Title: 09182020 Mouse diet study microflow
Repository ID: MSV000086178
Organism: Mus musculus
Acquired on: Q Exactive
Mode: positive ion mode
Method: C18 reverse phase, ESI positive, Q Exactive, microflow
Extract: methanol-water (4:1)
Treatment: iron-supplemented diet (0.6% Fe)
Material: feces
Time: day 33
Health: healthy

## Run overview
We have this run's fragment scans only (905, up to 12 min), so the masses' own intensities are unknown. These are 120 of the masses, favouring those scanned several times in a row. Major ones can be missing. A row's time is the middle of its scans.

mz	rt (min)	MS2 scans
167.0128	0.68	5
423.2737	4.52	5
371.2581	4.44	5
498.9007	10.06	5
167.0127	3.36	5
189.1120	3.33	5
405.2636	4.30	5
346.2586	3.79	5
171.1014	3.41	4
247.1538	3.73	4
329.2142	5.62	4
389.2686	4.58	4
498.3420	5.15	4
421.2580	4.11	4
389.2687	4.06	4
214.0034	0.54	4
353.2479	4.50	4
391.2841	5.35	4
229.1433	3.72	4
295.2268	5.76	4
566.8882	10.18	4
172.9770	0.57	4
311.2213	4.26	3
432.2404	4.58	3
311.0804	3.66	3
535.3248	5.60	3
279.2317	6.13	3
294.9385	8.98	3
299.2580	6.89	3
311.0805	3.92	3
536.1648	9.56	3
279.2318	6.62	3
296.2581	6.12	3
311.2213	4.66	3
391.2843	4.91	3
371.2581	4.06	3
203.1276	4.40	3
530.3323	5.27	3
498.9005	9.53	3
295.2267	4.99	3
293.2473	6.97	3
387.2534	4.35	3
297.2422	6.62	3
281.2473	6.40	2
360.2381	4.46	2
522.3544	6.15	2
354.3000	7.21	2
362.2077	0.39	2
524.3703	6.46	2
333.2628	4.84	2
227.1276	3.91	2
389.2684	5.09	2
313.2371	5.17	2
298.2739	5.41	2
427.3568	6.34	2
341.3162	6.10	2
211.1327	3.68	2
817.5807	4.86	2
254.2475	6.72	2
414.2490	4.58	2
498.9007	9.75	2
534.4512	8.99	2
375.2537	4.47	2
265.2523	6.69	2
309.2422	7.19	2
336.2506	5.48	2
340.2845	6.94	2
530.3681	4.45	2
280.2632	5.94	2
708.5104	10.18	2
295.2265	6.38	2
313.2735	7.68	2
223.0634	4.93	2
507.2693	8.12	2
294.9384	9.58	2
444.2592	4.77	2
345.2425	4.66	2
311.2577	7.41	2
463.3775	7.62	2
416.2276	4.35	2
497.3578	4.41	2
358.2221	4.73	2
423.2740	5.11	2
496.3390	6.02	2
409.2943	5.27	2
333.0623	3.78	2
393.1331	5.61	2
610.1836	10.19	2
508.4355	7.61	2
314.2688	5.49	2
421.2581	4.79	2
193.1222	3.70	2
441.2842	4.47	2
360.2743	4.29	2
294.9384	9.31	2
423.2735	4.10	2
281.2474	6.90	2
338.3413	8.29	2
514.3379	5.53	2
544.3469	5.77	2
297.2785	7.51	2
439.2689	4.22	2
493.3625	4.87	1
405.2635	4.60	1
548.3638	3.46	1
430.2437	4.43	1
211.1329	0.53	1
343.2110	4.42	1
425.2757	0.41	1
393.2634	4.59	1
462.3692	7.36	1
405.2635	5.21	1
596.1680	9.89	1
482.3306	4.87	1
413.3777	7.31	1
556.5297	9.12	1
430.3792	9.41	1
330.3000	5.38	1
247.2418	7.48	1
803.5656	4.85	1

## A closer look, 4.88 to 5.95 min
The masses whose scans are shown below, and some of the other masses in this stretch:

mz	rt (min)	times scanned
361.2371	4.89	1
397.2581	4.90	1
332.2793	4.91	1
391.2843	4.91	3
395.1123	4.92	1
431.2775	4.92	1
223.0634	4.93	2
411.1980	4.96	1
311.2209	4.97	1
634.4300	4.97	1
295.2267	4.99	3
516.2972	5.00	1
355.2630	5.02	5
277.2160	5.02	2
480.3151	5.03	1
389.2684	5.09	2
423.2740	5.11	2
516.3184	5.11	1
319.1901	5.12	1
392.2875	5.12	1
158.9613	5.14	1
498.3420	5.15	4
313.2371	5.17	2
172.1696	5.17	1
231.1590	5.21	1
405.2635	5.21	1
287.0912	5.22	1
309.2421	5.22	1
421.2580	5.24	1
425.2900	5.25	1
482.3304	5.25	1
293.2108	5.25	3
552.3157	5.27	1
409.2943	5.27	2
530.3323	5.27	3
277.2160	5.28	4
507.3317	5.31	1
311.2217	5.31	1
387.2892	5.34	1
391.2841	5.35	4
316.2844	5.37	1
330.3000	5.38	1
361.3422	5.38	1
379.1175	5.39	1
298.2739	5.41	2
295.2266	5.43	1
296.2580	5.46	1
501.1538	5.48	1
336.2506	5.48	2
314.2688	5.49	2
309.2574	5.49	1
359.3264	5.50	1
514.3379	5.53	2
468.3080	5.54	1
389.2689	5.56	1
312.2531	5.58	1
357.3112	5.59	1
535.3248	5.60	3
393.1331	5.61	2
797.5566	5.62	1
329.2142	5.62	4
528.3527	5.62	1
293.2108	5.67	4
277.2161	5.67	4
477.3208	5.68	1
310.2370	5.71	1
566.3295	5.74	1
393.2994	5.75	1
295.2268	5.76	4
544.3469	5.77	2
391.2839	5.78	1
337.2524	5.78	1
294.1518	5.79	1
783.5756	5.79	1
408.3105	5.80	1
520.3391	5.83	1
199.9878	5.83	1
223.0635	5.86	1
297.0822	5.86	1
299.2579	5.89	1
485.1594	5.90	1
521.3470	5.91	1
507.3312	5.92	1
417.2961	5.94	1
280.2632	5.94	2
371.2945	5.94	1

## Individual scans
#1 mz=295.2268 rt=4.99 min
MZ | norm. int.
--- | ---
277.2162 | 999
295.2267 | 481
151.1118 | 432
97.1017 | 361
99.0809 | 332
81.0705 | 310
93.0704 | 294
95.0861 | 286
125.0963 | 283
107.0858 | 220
Ion formula C18H31O3+; adduct and structure open.
Peaks: m/z 295.2267 precursor | m/z 277.2162 C18H29O2+ loss of H2O | m/z 151.1118 C10H15O+ | m/z 125.0963 C8H13O+ | m/z 107.0858 C8H11+ | m/z 99.0809 C6H11O+ | m/z 97.1017 C7H13+ | m/z 95.0861 C7H11+ | m/z 93.0704 C7H9+ | m/z 81.0705 C6H9+

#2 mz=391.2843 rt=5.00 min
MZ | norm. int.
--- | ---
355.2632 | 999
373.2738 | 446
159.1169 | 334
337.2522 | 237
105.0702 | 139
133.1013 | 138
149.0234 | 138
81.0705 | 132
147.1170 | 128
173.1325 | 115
Likely formula C24H38O4 ([M+H]+, ion C24H39O4+).
Peaks: m/z 373.2738 C24H37O3+ loss of H2O | m/z 355.2632 C24H35O2+ loss of 2 H2O | m/z 337.2522 C24H33O+ loss of 3 H2O | m/z 173.1325 C13H17+ | m/z 159.1169 C12H15+ | m/z 149.0234 C8H5O3+ | m/z 105.0702 C8H9+ | m/z 81.0705 C6H9+
Chance of each structure for C24H38O4 [M+H]+: CC(CCC(=O)O)C1CCC2C3CC(=O)C4CC(O)CCC4(C)C3CCC12C (0.09) | 3beta,7beta-Dihydroxychol-5-en-24-oic Acid, CC(CCC(=O)O)C1CCC2C3C(O)C=C4CC(O)CCC4(C)C3CCC12C (0.05) | something else (0.86)

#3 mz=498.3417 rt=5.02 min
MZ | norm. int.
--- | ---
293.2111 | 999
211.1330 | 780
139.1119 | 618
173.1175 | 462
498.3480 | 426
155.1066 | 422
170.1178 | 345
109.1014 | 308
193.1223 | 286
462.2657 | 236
Ion formula C27H48NO7+; adduct and structure open.
Peaks: m/z 498.3480 precursor | m/z 293.2111 C18H29O3+ | m/z 211.1330 C12H19O3+ | m/z 193.1223 C12H17O2+ | m/z 173.1175 C9H17O3+ | m/z 170.1178 C9H16NO2+ | m/z 155.1066 C9H15O2+ | m/z 139.1119 C9H15O+ | m/z 109.1014 C8H13+

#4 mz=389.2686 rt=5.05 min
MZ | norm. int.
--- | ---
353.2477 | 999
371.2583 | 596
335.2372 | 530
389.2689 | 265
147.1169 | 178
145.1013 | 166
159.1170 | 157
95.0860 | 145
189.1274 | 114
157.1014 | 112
Ion formula C24H37O4+; adduct and structure open. Class: Steroids and steroid derivatives.
Peaks: m/z 389.2689 precursor | m/z 371.2583 C24H35O3+ loss of H2O | m/z 353.2477 C24H33O2+ loss of 2 H2O | m/z 335.2372 C24H31O+ loss of 3 H2O | m/z 189.1274 C13H17O+ | m/z 159.1170 C12H15+ | m/z 157.1014 C12H13+ | m/z 145.1013 C11H13+ | m/z 95.0860 C7H11+

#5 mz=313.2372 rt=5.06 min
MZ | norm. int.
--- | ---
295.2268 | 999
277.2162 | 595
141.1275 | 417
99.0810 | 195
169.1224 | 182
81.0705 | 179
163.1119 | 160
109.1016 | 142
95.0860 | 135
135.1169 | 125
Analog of FA 18:2;O; mass difference +15.9949, +O. Formula C18H32O4, [M+H]+. Suggests an extra oxygen (hydroxylated or oxidized form). The link is tentative.
Peaks: m/z 295.2268 C18H31O3+ loss of H2O | m/z 277.2162 C18H29O2+ loss of 2 H2O | m/z 169.1224 C10H17O2+ | m/z 163.1119 C11H15O+ | m/z 109.1016 C8H13+ | m/z 99.0810 C6H11O+ | m/z 95.0860 C7H11+ | m/z 81.0705 C6H9+

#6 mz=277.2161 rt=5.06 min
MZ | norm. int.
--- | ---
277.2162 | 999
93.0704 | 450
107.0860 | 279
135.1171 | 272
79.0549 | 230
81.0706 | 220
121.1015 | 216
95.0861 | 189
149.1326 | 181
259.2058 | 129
Ion formula C18H29O2+; adduct and structure open.
Peaks: m/z 277.2162 precursor | m/z 259.2058 C18H27O+ loss of H2O | m/z 149.1326 C11H17+ | m/z 107.0860 C8H11+ | m/z 95.0861 C7H11+ | m/z 93.0704 C7H9+ | m/z 81.0706 C6H9+ | m/z 79.0549 C6H7+

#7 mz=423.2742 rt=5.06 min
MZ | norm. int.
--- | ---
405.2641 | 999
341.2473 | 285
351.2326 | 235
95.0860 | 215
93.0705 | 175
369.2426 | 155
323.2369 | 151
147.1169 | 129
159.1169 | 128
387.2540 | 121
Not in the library, but it fragments like a known compound (CC(CCC(=O)O)C1CCC2C3C(=O)C(O)C4CC(O)CCC4(C)C3CCC12C) offset by +15.9949 = +O. So [M+H]+ of C24H38O6. The link is tentative.
Peaks: m/z 405.2641 C24H37O5+ loss of H2O | m/z 387.2540 C24H35O4+ loss of 2 H2O | m/z 369.2426 C24H33O3+ loss of 3 H2O | m/z 351.2326 C24H31O2+ | m/z 341.2473 C23H33O2+ | m/z 323.2369 C23H31O+ | m/z 159.1169 C12H15+ | m/z 95.0860 C7H11+ | m/z 93.0705 C7H9+

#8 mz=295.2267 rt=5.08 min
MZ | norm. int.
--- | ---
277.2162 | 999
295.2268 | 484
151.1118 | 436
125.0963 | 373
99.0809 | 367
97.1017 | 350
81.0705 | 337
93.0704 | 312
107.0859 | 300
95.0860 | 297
Ion formula C18H31O3+; adduct and structure open.
Peaks: m/z 295.2268 precursor | m/z 277.2162 C18H29O2+ loss of H2O | m/z 151.1118 C10H15O+ | m/z 125.0963 C8H13O+ | m/z 107.0859 C8H11+ | m/z 99.0809 C6H11O+ | m/z 97.1017 C7H13+ | m/z 95.0860 C7H11+ | m/z 93.0704 C7H9+ | m/z 81.0705 C6H9+

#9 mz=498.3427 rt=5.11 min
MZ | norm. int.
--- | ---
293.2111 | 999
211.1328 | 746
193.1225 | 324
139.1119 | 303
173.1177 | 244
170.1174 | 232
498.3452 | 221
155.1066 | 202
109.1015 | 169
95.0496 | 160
Ion formula C27H48NO7+; adduct and structure open.
Peaks: m/z 498.3452 precursor | m/z 293.2111 C18H29O3+ | m/z 211.1328 C12H19O3+ | m/z 193.1225 C12H17O2+ | m/z 173.1177 C9H17O3+ | m/z 170.1174 C9H16NO2+ | m/z 155.1066 C9H15O2+ | m/z 139.1119 C9H15O+ | m/z 109.1015 C8H13+ | m/z 95.0496 C6H7O+

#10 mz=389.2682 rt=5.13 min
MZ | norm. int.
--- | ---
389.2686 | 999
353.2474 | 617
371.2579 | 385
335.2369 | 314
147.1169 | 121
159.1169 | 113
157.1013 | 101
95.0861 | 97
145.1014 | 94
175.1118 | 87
Ion formula C24H37O4+; adduct and structure open. Class: Steroids and steroid derivatives.
Peaks: m/z 389.2686 precursor | m/z 371.2579 C24H35O3+ loss of H2O | m/z 353.2474 C24H33O2+ loss of 2 H2O | m/z 335.2369 C24H31O+ loss of 3 H2O | m/z 175.1118 C12H15O+ | m/z 159.1169 C12H15+ | m/z 157.1013 C12H13+ | m/z 145.1014 C11H13+ | m/z 95.0861 C7H11+

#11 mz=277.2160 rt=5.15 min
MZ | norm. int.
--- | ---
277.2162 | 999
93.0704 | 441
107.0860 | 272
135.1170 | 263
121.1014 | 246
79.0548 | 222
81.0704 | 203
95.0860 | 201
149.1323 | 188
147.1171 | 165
Ion formula C18H29O2+; adduct and structure open.
Peaks: m/z 277.2162 precursor | m/z 149.1323 C11H17+ | m/z 107.0860 C8H11+ | m/z 95.0860 C7H11+ | m/z 93.0704 C7H9+ | m/z 81.0704 C6H9+ | m/z 79.0548 C6H7+

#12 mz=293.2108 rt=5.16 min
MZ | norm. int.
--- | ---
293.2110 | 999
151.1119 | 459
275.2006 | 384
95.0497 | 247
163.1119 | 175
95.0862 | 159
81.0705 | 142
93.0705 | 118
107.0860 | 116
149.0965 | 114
Ion formula C18H29O3+; adduct and structure open.
Peaks: m/z 293.2110 precursor | m/z 275.2006 C18H27O2+ loss of H2O | m/z 163.1119 C11H15O+ | m/z 151.1119 C10H15O+ | m/z 149.0965 C10H13O+ | m/z 107.0860 C8H11+ | m/z 95.0862 C7H11+ | m/z 95.0497 C6H7O+ | m/z 93.0705 C7H9+ | m/z 81.0705 C6H9+

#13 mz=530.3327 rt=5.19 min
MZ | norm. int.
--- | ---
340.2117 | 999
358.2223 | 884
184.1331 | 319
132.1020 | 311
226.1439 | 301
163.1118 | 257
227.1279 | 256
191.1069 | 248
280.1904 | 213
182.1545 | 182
Likely formula C27H47NO9 ([M+H]+, ion C27H48NO9+).
Peaks: m/z 358.2223 C18H32NO6+ | m/z 340.2117 C18H30NO5+ | m/z 280.1904 C16H26NO3+ | m/z 227.1279 C12H19O4+ | m/z 226.1439 C12H20NO3+ | m/z 191.1069 C12H15O2+ | m/z 184.1331 C10H18NO2+ | m/z 182.1545 C11H20NO+ | m/z 163.1118 C11H15O+ | m/z 132.1020 C6H14NO2+

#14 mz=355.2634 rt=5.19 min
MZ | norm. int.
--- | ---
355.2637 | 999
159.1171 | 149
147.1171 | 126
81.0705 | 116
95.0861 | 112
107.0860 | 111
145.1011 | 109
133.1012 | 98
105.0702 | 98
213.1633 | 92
Ion formula C24H35O2+; adduct and structure open. Class: Steroids and steroid derivatives.
Peaks: m/z 355.2637 precursor | m/z 213.1633 C16H21+ | m/z 159.1171 C12H15+ | m/z 145.1011 C11H13+ | m/z 107.0860 C8H11+ | m/z 105.0702 C8H9+ | m/z 95.0861 C7H11+ | m/z 81.0705 C6H9+

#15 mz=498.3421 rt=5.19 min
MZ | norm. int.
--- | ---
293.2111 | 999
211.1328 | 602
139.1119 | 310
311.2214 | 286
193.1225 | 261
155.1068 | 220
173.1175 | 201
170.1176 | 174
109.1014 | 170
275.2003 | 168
Ion formula C27H48NO7+; adduct and structure open.
Peaks: m/z 311.2214 C18H31O4+ | m/z 293.2111 C18H29O3+ | m/z 275.2003 C18H27O2+ | m/z 211.1328 C12H19O3+ | m/z 193.1225 C12H17O2+ | m/z 173.1175 C9H17O3+ | m/z 170.1176 C9H16NO2+ | m/z 155.1068 C9H15O2+ | m/z 139.1119 C9H15O+ | m/z 109.1014 C8H13+

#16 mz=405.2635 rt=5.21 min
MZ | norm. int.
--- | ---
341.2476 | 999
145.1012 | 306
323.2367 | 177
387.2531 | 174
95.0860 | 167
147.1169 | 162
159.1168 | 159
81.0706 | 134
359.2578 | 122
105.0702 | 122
Ion formula C24H37O5+; adduct and structure open. Class: Steroids and steroid derivatives.
Peaks: m/z 387.2531 C24H35O4+ loss of H2O | m/z 359.2578 C23H35O3+ loss of CH2O2 | m/z 341.2476 C23H33O2+ loss of CH2O2 + H2O | m/z 323.2367 C23H31O+ | m/z 159.1168 C12H15+ | m/z 145.1012 C11H13+ | m/z 105.0702 C8H9+ | m/z 95.0860 C7H11+ | m/z 81.0706 C6H9+

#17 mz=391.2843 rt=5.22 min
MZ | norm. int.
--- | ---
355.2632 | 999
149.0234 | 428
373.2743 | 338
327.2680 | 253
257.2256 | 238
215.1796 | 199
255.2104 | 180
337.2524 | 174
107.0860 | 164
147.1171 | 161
Ion formula C24H39O4+; adduct and structure open.
Peaks: m/z 373.2743 C24H37O3+ loss of H2O | m/z 355.2632 C24H35O2+ loss of 2 H2O | m/z 337.2524 C24H33O+ loss of 3 H2O | m/z 327.2680 C23H35O+ loss of CH2O2 + H2O | m/z 255.2104 C19H27+ | m/z 215.1796 C16H23+ | m/z 149.0234 C8H5O3+ | m/z 107.0860 C8H11+

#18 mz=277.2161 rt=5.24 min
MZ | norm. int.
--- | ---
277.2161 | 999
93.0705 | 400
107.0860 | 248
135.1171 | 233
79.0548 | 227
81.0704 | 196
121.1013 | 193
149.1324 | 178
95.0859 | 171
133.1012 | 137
Ion formula C18H29O2+; adduct and structure open.
Peaks: m/z 277.2161 precursor | m/z 149.1324 C11H17+ | m/z 107.0860 C8H11+ | m/z 95.0859 C7H11+ | m/z 93.0705 C7H9+ | m/z 81.0704 C6H9+ | m/z 79.0548 C6H7+

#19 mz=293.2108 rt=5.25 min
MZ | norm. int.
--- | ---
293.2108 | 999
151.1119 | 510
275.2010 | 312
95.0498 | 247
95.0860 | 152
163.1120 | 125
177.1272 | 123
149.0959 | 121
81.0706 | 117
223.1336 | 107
Ion formula C18H29O3+; adduct and structure open.
Peaks: m/z 293.2108 precursor | m/z 275.2010 C18H27O2+ loss of H2O | m/z 223.1336 C13H19O3+ loss of C5H10 | m/z 177.1272 C12H17O+ | m/z 163.1120 C11H15O+ | m/z 151.1119 C10H15O+ | m/z 149.0959 C10H13O+ | m/z 95.0860 C7H11+ | m/z 95.0498 C6H7O+ | m/z 81.0706 C6H9+

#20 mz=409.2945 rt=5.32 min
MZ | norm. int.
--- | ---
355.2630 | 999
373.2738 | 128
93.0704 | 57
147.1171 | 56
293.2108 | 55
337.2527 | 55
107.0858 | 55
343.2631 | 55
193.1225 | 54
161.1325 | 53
Likely formula C24H40O5 ([M+H]+, ion C24H41O5+). Class: Steroids and steroid derivatives.
Peaks: m/z 373.2738 C24H37O3+ loss of 2 H2O | m/z 355.2630 C24H35O2+ loss of 3 H2O | m/z 343.2631 C23H35O2+ | m/z 337.2527 C24H33O+ | m/z 293.2108 C18H29O3+ | m/z 193.1225 C12H17O2+ | m/z 161.1325 C12H17+ | m/z 107.0858 C8H11+ | m/z 93.0704 C7H9+
Chance of each structure for C24H40O5 [M+H]+: 3alpha,7beta,21chi-Trihydroxy-5beta-cholan-24-oic Acid, CC12CCC(O)CC1CC(O)C1C2CCC2(C)C(C(CO)CCC(=O)O)CCC12 (0.09) | 3alpha,11beta,12beta-Trihydroxy-5beta-cholan-24-oic Acid, CC(CCC(=O)O)C1CCC2C3CCC4CC(O)CCC4(C)C3C(O)C(O)C12C (0.05) | CC(CCC(=O)O)C1CCC2C3C(O)CC4CC(O)CCC4(CO)C3CCC12C (0.05) | cholic acid, CC(CCC(=O)O)C1CCC2C3C(O)CC4CC(O)CCC4(C)C3CC(O)C12C (0.04) | 3a,7a,14a-(OH)3-5b-cholanic acid, CC(CCC(=O)O)C1CCC2(O)C3C(O)CC4CC(O)CCC4(C)C3CCC12C (0.04) | something else (0.73)

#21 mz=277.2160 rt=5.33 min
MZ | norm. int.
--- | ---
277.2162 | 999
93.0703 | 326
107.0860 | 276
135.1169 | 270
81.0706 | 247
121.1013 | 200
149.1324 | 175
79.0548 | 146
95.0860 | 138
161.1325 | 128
Ion formula C18H29O2+; adduct and structure open.
Peaks: m/z 277.2162 precursor | m/z 161.1325 C12H17+ | m/z 149.1324 C11H17+ | m/z 107.0860 C8H11+ | m/z 95.0860 C7H11+ | m/z 93.0703 C7H9+ | m/z 81.0706 C6H9+ | m/z 79.0548 C6H7+

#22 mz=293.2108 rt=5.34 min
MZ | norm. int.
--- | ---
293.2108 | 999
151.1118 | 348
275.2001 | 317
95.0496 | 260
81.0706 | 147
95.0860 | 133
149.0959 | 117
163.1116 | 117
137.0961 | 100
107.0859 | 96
Ion formula C18H29O3+; adduct and structure open.
Peaks: m/z 293.2108 precursor | m/z 163.1116 C11H15O+ | m/z 151.1118 C10H15O+ | m/z 149.0959 C10H13O+ | m/z 137.0961 C9H13O+ | m/z 107.0859 C8H11+ | m/z 95.0860 C7H11+ | m/z 95.0496 C6H7O+ | m/z 81.0706 C6H9+

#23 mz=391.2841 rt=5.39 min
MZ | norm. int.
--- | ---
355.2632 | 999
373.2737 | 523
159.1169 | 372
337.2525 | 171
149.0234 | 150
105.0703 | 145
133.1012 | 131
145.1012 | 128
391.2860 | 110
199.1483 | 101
Appears at about the same time as scan 20, and the two masses fit one molecule, C24H40O5, as [M+H]+ there and [M+H-H2O]+ here. The ion is then C24H39O4+.
Peaks: m/z 391.2860 precursor | m/z 373.2737 C24H37O3+ loss of H2O | m/z 355.2632 C24H35O2+ loss of 2 H2O | m/z 337.2525 C24H33O+ loss of 3 H2O | m/z 199.1483 C15H19+ | m/z 159.1169 C12H15+ | m/z 149.0234 C8H5O3+ | m/z 145.1012 C11H13+ | m/z 105.0703 C8H9+
Chance of each structure for C24H38O4 [M+H]+: CC(CCC(=O)O)C1CCC2C3CC(=O)C4CC(O)CCC4(C)C3CCC12C (0.09) | 3beta,7beta-Dihydroxychol-5-en-24-oic Acid, CC(CCC(=O)O)C1CCC2C3C(O)C=C4CC(O)CCC4(C)C3CCC12C (0.05) | something else (0.86)

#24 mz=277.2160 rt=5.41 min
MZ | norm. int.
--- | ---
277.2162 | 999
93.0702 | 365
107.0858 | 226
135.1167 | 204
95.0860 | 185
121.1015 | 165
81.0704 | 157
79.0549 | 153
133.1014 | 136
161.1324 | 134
Ion formula C18H29O2+; adduct and structure open. May be an in-source fragment.
Peaks: m/z 277.2162 precursor | m/z 161.1324 C12H17+ | m/z 107.0858 C8H11+ | m/z 95.0860 C7H11+ | m/z 93.0702 C7H9+ | m/z 81.0704 C6H9+ | m/z 79.0549 C6H7+

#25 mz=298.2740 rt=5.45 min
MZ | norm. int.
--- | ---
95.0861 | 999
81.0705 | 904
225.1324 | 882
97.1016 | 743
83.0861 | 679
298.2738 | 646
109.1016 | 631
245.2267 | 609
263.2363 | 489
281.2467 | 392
Ion formula C18H36NO2+; adduct and structure open. Class: Fatty Acyls.
Peaks: m/z 298.2738 precursor | m/z 245.2267 C18H29+ loss of 2 H2O + NH3 | m/z 109.1016 C8H13+ | m/z 97.1016 C7H13+ | m/z 95.0861 C7H11+ | m/z 83.0861 C6H11+ | m/z 81.0705 C6H9+

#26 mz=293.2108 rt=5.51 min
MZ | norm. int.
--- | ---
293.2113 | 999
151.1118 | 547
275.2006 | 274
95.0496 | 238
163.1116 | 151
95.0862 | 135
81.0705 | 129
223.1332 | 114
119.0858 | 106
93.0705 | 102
Ion formula C18H29O3+; adduct and structure open.
Peaks: m/z 293.2113 precursor | m/z 275.2006 C18H27O2+ loss of H2O | m/z 223.1332 C13H19O3+ loss of C5H10 | m/z 163.1116 C11H15O+ | m/z 151.1118 C10H15O+ | m/z 119.0858 C9H11+ | m/z 95.0862 C7H11+ | m/z 95.0496 C6H7O+ | m/z 93.0705 C7H9+ | m/z 81.0705 C6H9+

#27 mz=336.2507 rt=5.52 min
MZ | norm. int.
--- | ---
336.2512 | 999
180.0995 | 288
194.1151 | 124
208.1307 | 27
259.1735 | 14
Ion formula C18H35NNaO3+; adduct and structure open. Another ion of the same compound would help confirm this.
Peaks: m/z 336.2512 precursor | m/z 208.1307 C10H19NNaO2+ | m/z 194.1151 C9H17NNaO2+ | m/z 180.0995 C8H15NNaO2+

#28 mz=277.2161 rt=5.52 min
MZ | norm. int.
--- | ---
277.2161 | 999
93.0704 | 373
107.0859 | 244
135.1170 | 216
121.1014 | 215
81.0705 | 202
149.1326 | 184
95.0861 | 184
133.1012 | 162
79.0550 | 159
Ion formula C18H29O2+; adduct and structure open.
Peaks: m/z 277.2161 precursor | m/z 149.1326 C11H17+ | m/z 107.0859 C8H11+ | m/z 95.0861 C7H11+ | m/z 93.0704 C7H9+ | m/z 81.0705 C6H9+ | m/z 79.0550 C6H7+

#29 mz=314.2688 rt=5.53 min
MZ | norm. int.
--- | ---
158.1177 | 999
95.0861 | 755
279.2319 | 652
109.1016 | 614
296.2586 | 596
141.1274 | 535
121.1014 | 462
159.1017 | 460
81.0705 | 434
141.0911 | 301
Ion formula C18H36NO3+; adduct and structure open. Class: Fatty Acyls.
Peaks: m/z 296.2586 C18H34NO2+ loss of H2O | m/z 279.2319 C18H31O2+ loss of H2O + NH3 | m/z 159.1017 C8H15O3+ | m/z 158.1177 C8H16NO2+ | m/z 141.1274 C9H17O+ | m/z 141.0911 C8H13O2+ | m/z 109.1016 C8H13+ | m/z 95.0861 C7H11+ | m/z 81.0705 C6H9+

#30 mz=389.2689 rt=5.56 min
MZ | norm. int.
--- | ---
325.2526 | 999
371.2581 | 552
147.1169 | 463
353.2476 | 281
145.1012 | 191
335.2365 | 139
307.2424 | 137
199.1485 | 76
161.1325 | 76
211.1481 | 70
Ion formula C24H37O4+; adduct and structure open. Class: Steroids and steroid derivatives.
Peaks: m/z 371.2581 C24H35O3+ loss of H2O | m/z 353.2476 C24H33O2+ loss of 2 H2O | m/z 325.2526 C23H33O+ loss of CH2O2 + H2O | m/z 307.2424 C23H31+ | m/z 211.1481 C16H19+ | m/z 199.1485 C15H19+ | m/z 161.1325 C12H17+ | m/z 145.1012 C11H13+

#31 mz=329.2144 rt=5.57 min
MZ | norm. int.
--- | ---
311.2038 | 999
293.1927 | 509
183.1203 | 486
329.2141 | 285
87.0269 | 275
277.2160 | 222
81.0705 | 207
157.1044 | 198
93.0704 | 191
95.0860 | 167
Ion formula C18H33O3S+; adduct and structure open.
Peaks: m/z 329.2141 precursor | m/z 311.2038 C18H31O2S+ loss of H2O | m/z 277.2160 C18H29O2+ | m/z 183.1203 C11H19S+ | m/z 157.1044 C9H17S+ | m/z 95.0860 C7H11+ | m/z 93.0704 C7H9+ | m/z 87.0269 C4H7S+ | m/z 81.0705 C6H9+

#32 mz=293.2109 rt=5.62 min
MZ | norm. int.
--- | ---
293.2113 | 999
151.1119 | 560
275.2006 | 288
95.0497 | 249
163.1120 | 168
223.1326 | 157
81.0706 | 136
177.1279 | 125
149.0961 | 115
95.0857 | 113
Ion formula C18H29O3+; adduct and structure open.
Peaks: m/z 293.2113 precursor | m/z 275.2006 C18H27O2+ loss of H2O | m/z 223.1326 C13H19O3+ loss of C5H10 | m/z 177.1279 C12H17O+ | m/z 163.1120 C11H15O+ | m/z 151.1119 C10H15O+ | m/z 149.0961 C10H13O+ | m/z 95.0857 C7H11+ | m/z 95.0497 C6H7O+ | m/z 81.0706 C6H9+

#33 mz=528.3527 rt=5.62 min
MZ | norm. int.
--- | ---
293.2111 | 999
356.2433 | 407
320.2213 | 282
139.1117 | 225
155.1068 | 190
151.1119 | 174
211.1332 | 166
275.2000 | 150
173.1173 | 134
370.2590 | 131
By mass alone: 173.1173 C9H17O3+, 155.1068 C9H15O2+, 151.1119 C10H15O+, 139.1117 C9H15O+. Formula: undetermined. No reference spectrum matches.

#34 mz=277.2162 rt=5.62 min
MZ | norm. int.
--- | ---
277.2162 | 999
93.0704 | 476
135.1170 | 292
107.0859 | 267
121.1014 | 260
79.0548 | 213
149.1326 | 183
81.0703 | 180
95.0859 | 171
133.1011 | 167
Ion formula C18H29O2+; adduct and structure open.
Peaks: m/z 277.2162 precursor | m/z 149.1326 C11H17+ | m/z 107.0859 C8H11+ | m/z 95.0859 C7H11+ | m/z 93.0704 C7H9+ | m/z 81.0703 C6H9+ | m/z 79.0548 C6H7+

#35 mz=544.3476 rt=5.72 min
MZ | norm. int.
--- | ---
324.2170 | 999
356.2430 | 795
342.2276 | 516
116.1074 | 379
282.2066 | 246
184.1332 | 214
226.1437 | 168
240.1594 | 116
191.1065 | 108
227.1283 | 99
Likely formula C28H49NO9 ([M+H]+, ion C28H50NO9+).
Peaks: m/z 356.2430 C19H34NO5+ | m/z 342.2276 C18H32NO5+ | m/z 324.2170 C18H30NO4+ | m/z 282.2066 C16H28NO3+ | m/z 240.1594 C13H22NO3+ | m/z 227.1283 C12H19O4+ | m/z 226.1437 C12H20NO3+ | m/z 191.1065 C12H15O2+ | m/z 184.1332 C10H18NO2+ | m/z 116.1074 C6H14NO+

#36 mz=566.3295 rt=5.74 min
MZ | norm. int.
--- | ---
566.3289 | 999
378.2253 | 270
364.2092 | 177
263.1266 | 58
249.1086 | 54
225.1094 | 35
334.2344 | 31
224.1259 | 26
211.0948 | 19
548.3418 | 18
Elutes with scan 35, and the two masses fit one molecule, C28H49NO9, as [M+H]+ there and [M+Na]+ here. That would make the ion C28H49NNaO9+.
Peaks: m/z 566.3289 precursor | m/z 378.2253 C19H33NNaO5+ | m/z 364.2092 C18H31NNaO5+ | m/z 263.1266 C13H20NaO4+ | m/z 225.1094 C10H18NaO4+ | m/z 224.1259 C10H19NNaO3+ | m/z 211.0948 C9H16NaO4+

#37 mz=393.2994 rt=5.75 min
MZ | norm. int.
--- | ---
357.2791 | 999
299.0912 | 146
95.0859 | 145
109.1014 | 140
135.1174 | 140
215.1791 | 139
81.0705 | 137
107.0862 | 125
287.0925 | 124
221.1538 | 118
Likely Deoxycholic acid, CC(CCC(=O)O)C1CCC2C3CCC4CC(O)CCC4(C)C3CC(O)C12C or a close isomer (C24H40O4, [M+H]+).
Peaks: m/z 357.2791 C24H37O2+ loss of 2 H2O | m/z 221.1538 C14H21O2+ | m/z 215.1791 C16H23+ | m/z 109.1014 C8H13+ | m/z 107.0862 C8H11+ | m/z 95.0859 C7H11+ | m/z 81.0705 C6H9+
Chance of each structure for C24H40O4 [M+H]+: Deoxycholic acid, CC(CCC(=O)O)C1CCC2C3CCC4CC(O)CCC4(C)C3CC(O)C12C (0.31) | Hyodeoxycholic acid, CC(CCC(=O)O)C1CCC2C3CC(O)C4CC(O)CCC4(C)C3CCC12C (0.14) | 11beta,12beta-Dihydroxy-5beta-cholan-24-oic Acid, CC(CCC(=O)O)C1CCC2C3CCC4CCCCC4(C)C3C(O)C(O)C12C (0.07) | CC(CCC(=O)O)C1CCC2C1C(C)CC1C2C(O)CC2CC(O)CCC21C (0.06) | CC(CCC(=O)O)C1CCC2C3CCC4CC(O)CCC4(C)C3C(O)CC12C (0.06) | something else (0.36)

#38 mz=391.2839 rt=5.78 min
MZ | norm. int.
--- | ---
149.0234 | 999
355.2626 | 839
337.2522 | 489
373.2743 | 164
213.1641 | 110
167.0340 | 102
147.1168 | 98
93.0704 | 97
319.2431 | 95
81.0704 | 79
Likely 12-Ketolithocholic acid, CC(CCC(=O)O)C1CCC2C3CCC4CC(O)CCC4(C)C3CC(=O)C12C or a close isomer (C24H38O4, [M+H]+). Class: Steroids and steroid derivatives.
Peaks: m/z 373.2743 C24H37O3+ loss of H2O | m/z 337.2522 C24H33O+ loss of 3 H2O | m/z 319.2431 C24H31+ | m/z 213.1641 C16H21+ | m/z 167.0340 C8H7O4+ | m/z 149.0234 C8H5O3+ | m/z 93.0704 C7H9+ | m/z 81.0704 C6H9+
Chance of each structure for C24H38O4 [M+H]+: 12-Ketolithocholic acid, CC(CCC(=O)O)C1CCC2C3CCC4CC(O)CCC4(C)C3CC(=O)C12C (0.28) | 3beta-Hydroxy-11-oxo-5beta-cholan-24-oic Acid, CC(CCC(=O)O)C1CCC2C3CCC4CC(O)CCC4(C)C3C(=O)CC12C (0.12) | 3alpha,7beta-Dihydroxy-5beta-chol-22-en-24-oic Acid, CC(C=CC(=O)O)C1CCC2C3C(O)CC4CC(O)CCC4(C)C3CCC12C (0.06) | 7beta-Hydroxy-12-oxo-5beta-cholan-24-oic Acid, CC(CCC(=O)O)C1CCC2C3C(O)CC4CCCCC4(C)C3CC(=O)C12C (0.05) | something else (0.49)

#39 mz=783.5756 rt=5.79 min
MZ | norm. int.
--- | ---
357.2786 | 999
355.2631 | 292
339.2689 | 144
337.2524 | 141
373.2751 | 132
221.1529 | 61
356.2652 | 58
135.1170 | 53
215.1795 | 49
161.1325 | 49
Ion formula probably C48H79O8+.
Peaks: m/z 373.2751 C24H37O3+ | m/z 357.2786 C24H37O2+ | m/z 355.2631 C24H35O2+ | m/z 339.2689 C24H35O+ | m/z 337.2524 C24H33O+ | m/z 215.1795 C16H23+ | m/z 161.1325 C12H17+
Chance of each structure for C48H78O8 [M+H]+: CC(CCC(=O)O)C1CCC2C3C(O)CC4CC(OC(=O)CCC(C)C5CCC6C7C(O)CC8CC(O)CCC8(C)C7CC(O)C56C)CCC4(C)C3CCC12C (0.08) | CC(CCC(=O)OC1CCC2(C)C(C1)CC(O)C1C2CC(O)C2(C)C(C(C)CCC(=O)O)CCC12)C1CCC2C3CCC4CC(O)CCC4(C)C3CC(O)C12C (0.03) | something else (0.89)

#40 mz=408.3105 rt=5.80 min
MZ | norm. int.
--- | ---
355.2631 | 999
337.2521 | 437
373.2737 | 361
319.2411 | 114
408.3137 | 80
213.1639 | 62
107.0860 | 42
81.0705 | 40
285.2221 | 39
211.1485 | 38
Elutes with scan 38, and the two masses fit one molecule, C24H38O4, as [M+H]+ there and [M+NH4]+ here. From this scan alone: [M+NH4]+ of C24H38O4; a weak lead is 7alpha-hydroxy-3-oxo-5beta-cholan-24-oate, CC(CCC(=O)O)C1CCC2C3C(O)CC4CC(=O)CCC4(C)C3CCC12C or something close to it. Class: Steroids and steroid derivatives.
Peaks: m/z 408.3137 precursor | m/z 373.2737 C24H37O3+ loss of H2O + NH3 | m/z 355.2631 C24H35O2+ loss of 2 H2O + NH3 | m/z 213.1639 C16H21+ | m/z 107.0860 C8H11+ | m/z 81.0705 C6H9+

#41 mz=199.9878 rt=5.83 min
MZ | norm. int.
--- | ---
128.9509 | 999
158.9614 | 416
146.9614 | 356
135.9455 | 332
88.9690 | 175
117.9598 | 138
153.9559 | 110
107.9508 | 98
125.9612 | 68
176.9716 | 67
Likely inorganic or metal-containing ion.

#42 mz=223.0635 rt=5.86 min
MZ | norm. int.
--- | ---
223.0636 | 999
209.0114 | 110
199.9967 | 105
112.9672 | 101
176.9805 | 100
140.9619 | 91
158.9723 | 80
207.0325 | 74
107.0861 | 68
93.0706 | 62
By mass alone: 107.0861 C8H11+, 93.0706 C7H9+. Formula: undetermined. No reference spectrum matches.

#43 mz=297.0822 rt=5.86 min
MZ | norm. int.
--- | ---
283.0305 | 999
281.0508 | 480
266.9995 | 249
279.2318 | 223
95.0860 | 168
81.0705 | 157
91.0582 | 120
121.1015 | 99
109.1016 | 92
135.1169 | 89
Likely metal adduct ion. A better scan would help confirm this.

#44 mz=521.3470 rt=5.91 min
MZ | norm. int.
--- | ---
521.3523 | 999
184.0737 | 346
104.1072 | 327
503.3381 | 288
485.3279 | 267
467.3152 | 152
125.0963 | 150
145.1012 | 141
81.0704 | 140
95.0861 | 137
Mass differences fit H2O to 503.3381, 2 H2O to 485.3279. By mass alone: 145.1012 C11H13+, 125.0963 C8H13O+, 104.1072 C5H14NO+, 95.0861 C7H11+, 81.0704 C6H9+. Formula: undetermined. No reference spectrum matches.

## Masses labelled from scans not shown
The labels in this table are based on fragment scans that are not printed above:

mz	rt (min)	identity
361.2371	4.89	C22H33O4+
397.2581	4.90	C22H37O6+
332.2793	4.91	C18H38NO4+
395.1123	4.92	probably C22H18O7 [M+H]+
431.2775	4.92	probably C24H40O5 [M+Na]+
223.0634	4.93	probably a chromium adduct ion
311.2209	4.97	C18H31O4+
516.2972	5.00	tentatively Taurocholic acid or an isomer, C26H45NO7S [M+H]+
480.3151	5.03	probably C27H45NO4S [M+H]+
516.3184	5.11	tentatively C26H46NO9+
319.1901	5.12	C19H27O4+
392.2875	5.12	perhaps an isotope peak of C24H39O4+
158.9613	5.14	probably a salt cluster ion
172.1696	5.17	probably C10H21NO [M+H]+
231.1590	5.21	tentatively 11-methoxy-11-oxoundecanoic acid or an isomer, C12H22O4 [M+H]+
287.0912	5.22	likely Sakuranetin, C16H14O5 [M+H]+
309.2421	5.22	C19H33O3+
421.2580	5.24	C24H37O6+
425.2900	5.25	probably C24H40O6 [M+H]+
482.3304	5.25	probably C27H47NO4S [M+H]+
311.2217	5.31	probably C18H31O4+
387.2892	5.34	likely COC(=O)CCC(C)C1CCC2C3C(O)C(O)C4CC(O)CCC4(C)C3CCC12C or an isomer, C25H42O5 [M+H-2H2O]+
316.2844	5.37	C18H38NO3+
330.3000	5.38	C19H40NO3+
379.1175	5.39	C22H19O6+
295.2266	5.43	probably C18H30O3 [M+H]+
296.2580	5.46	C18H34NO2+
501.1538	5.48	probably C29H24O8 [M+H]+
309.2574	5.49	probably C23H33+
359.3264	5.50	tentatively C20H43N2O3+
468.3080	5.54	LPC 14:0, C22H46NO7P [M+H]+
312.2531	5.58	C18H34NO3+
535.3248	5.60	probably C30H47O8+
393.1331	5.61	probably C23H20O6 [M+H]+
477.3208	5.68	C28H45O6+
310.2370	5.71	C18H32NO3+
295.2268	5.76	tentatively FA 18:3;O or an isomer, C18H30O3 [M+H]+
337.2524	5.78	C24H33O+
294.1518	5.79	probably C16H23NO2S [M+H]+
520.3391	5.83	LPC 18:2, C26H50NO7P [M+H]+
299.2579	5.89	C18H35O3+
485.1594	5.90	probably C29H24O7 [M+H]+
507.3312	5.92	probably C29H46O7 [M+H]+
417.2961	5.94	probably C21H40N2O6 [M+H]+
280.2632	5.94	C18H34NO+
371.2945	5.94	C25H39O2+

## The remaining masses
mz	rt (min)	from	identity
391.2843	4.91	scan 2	probably C24H38O4 [M+H]+
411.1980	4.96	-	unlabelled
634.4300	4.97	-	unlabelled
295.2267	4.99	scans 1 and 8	C18H31O3+
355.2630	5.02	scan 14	C24H35O2+
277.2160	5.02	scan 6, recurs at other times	C18H29O2+ (perhaps background, or a peak's tail)
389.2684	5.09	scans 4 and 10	C24H37O4+
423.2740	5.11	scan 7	probably C24H38O6 [M+H]+
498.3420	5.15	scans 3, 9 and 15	C27H48NO7+
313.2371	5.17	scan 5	probably C18H32O4 [M+H]+
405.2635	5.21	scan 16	C24H37O5+
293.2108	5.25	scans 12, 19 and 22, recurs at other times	C18H29O3+ (perhaps background, or a peak's tail)
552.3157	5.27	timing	probably [M+Na]+ of the molecule that gives 530.3323 (C27H47NO9)
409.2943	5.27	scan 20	probably C24H40O5 [M+H]+
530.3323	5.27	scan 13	probably C27H47NO9 [M+H]+
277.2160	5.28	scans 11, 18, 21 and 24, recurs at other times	C18H29O2+ (perhaps background, or a peak's tail)
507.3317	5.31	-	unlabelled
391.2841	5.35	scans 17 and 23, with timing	probably [M+H-H2O]+ of the molecule that gives 409.2943 (C24H40O5)
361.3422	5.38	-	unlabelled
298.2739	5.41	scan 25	C18H36NO2+
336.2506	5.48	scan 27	probably C18H35NNaO3+
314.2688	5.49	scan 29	C18H36NO3+
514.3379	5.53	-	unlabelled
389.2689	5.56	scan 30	C24H37O4+
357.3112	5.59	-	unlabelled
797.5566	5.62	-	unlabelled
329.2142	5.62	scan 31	C18H33O3S+
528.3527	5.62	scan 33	unlabelled
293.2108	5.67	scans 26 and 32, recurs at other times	C18H29O3+ (perhaps background, or a peak's tail)
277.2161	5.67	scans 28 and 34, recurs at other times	C18H29O2+ (perhaps background, or a peak's tail)
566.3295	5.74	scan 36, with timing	probably [M+Na]+ of the molecule that gives 544.3469 (C28H49NO9)
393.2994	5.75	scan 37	likely Deoxycholic acid or an isomer, C24H40O4 [M+H]+
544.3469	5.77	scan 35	probably C28H49NO9 [M+H]+
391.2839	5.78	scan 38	likely 12-Ketolithocholic acid or an isomer, C24H38O4 [M+H]+
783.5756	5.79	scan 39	tentatively C48H79O8+
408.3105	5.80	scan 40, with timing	tentatively 7alpha-hydroxy-3-oxo-5beta-cholan-24-oate or an isomer, C24H38O4 [M+NH4]+, though it may just be [M+NH4]+ of the molecule that gives 391.2839 (likely 12-Ketolithocholic acid or an isomer)
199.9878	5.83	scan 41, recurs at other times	probably an inorganic or metal-containing ion (perhaps background, or a peak's tail)
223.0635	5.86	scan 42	unlabelled
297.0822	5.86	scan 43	probably a metal adduct ion
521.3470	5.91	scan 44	unlabelled

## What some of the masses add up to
- At 5.27 min, 2 masses probably come from one molecule, C24H40O5: 409.2943 [M+H]+ and 391.2841 [M+H-H2O]+.
- At 5.27 min, 2 masses probably come from one molecule, C27H47NO9: 530.3323 [M+H]+ and 552.3157 [M+Na]+.
- At 5.77 min, 2 masses probably come from one molecule, C28H49NO9: 544.3469 [M+H]+ and 566.3295 [M+Na]+.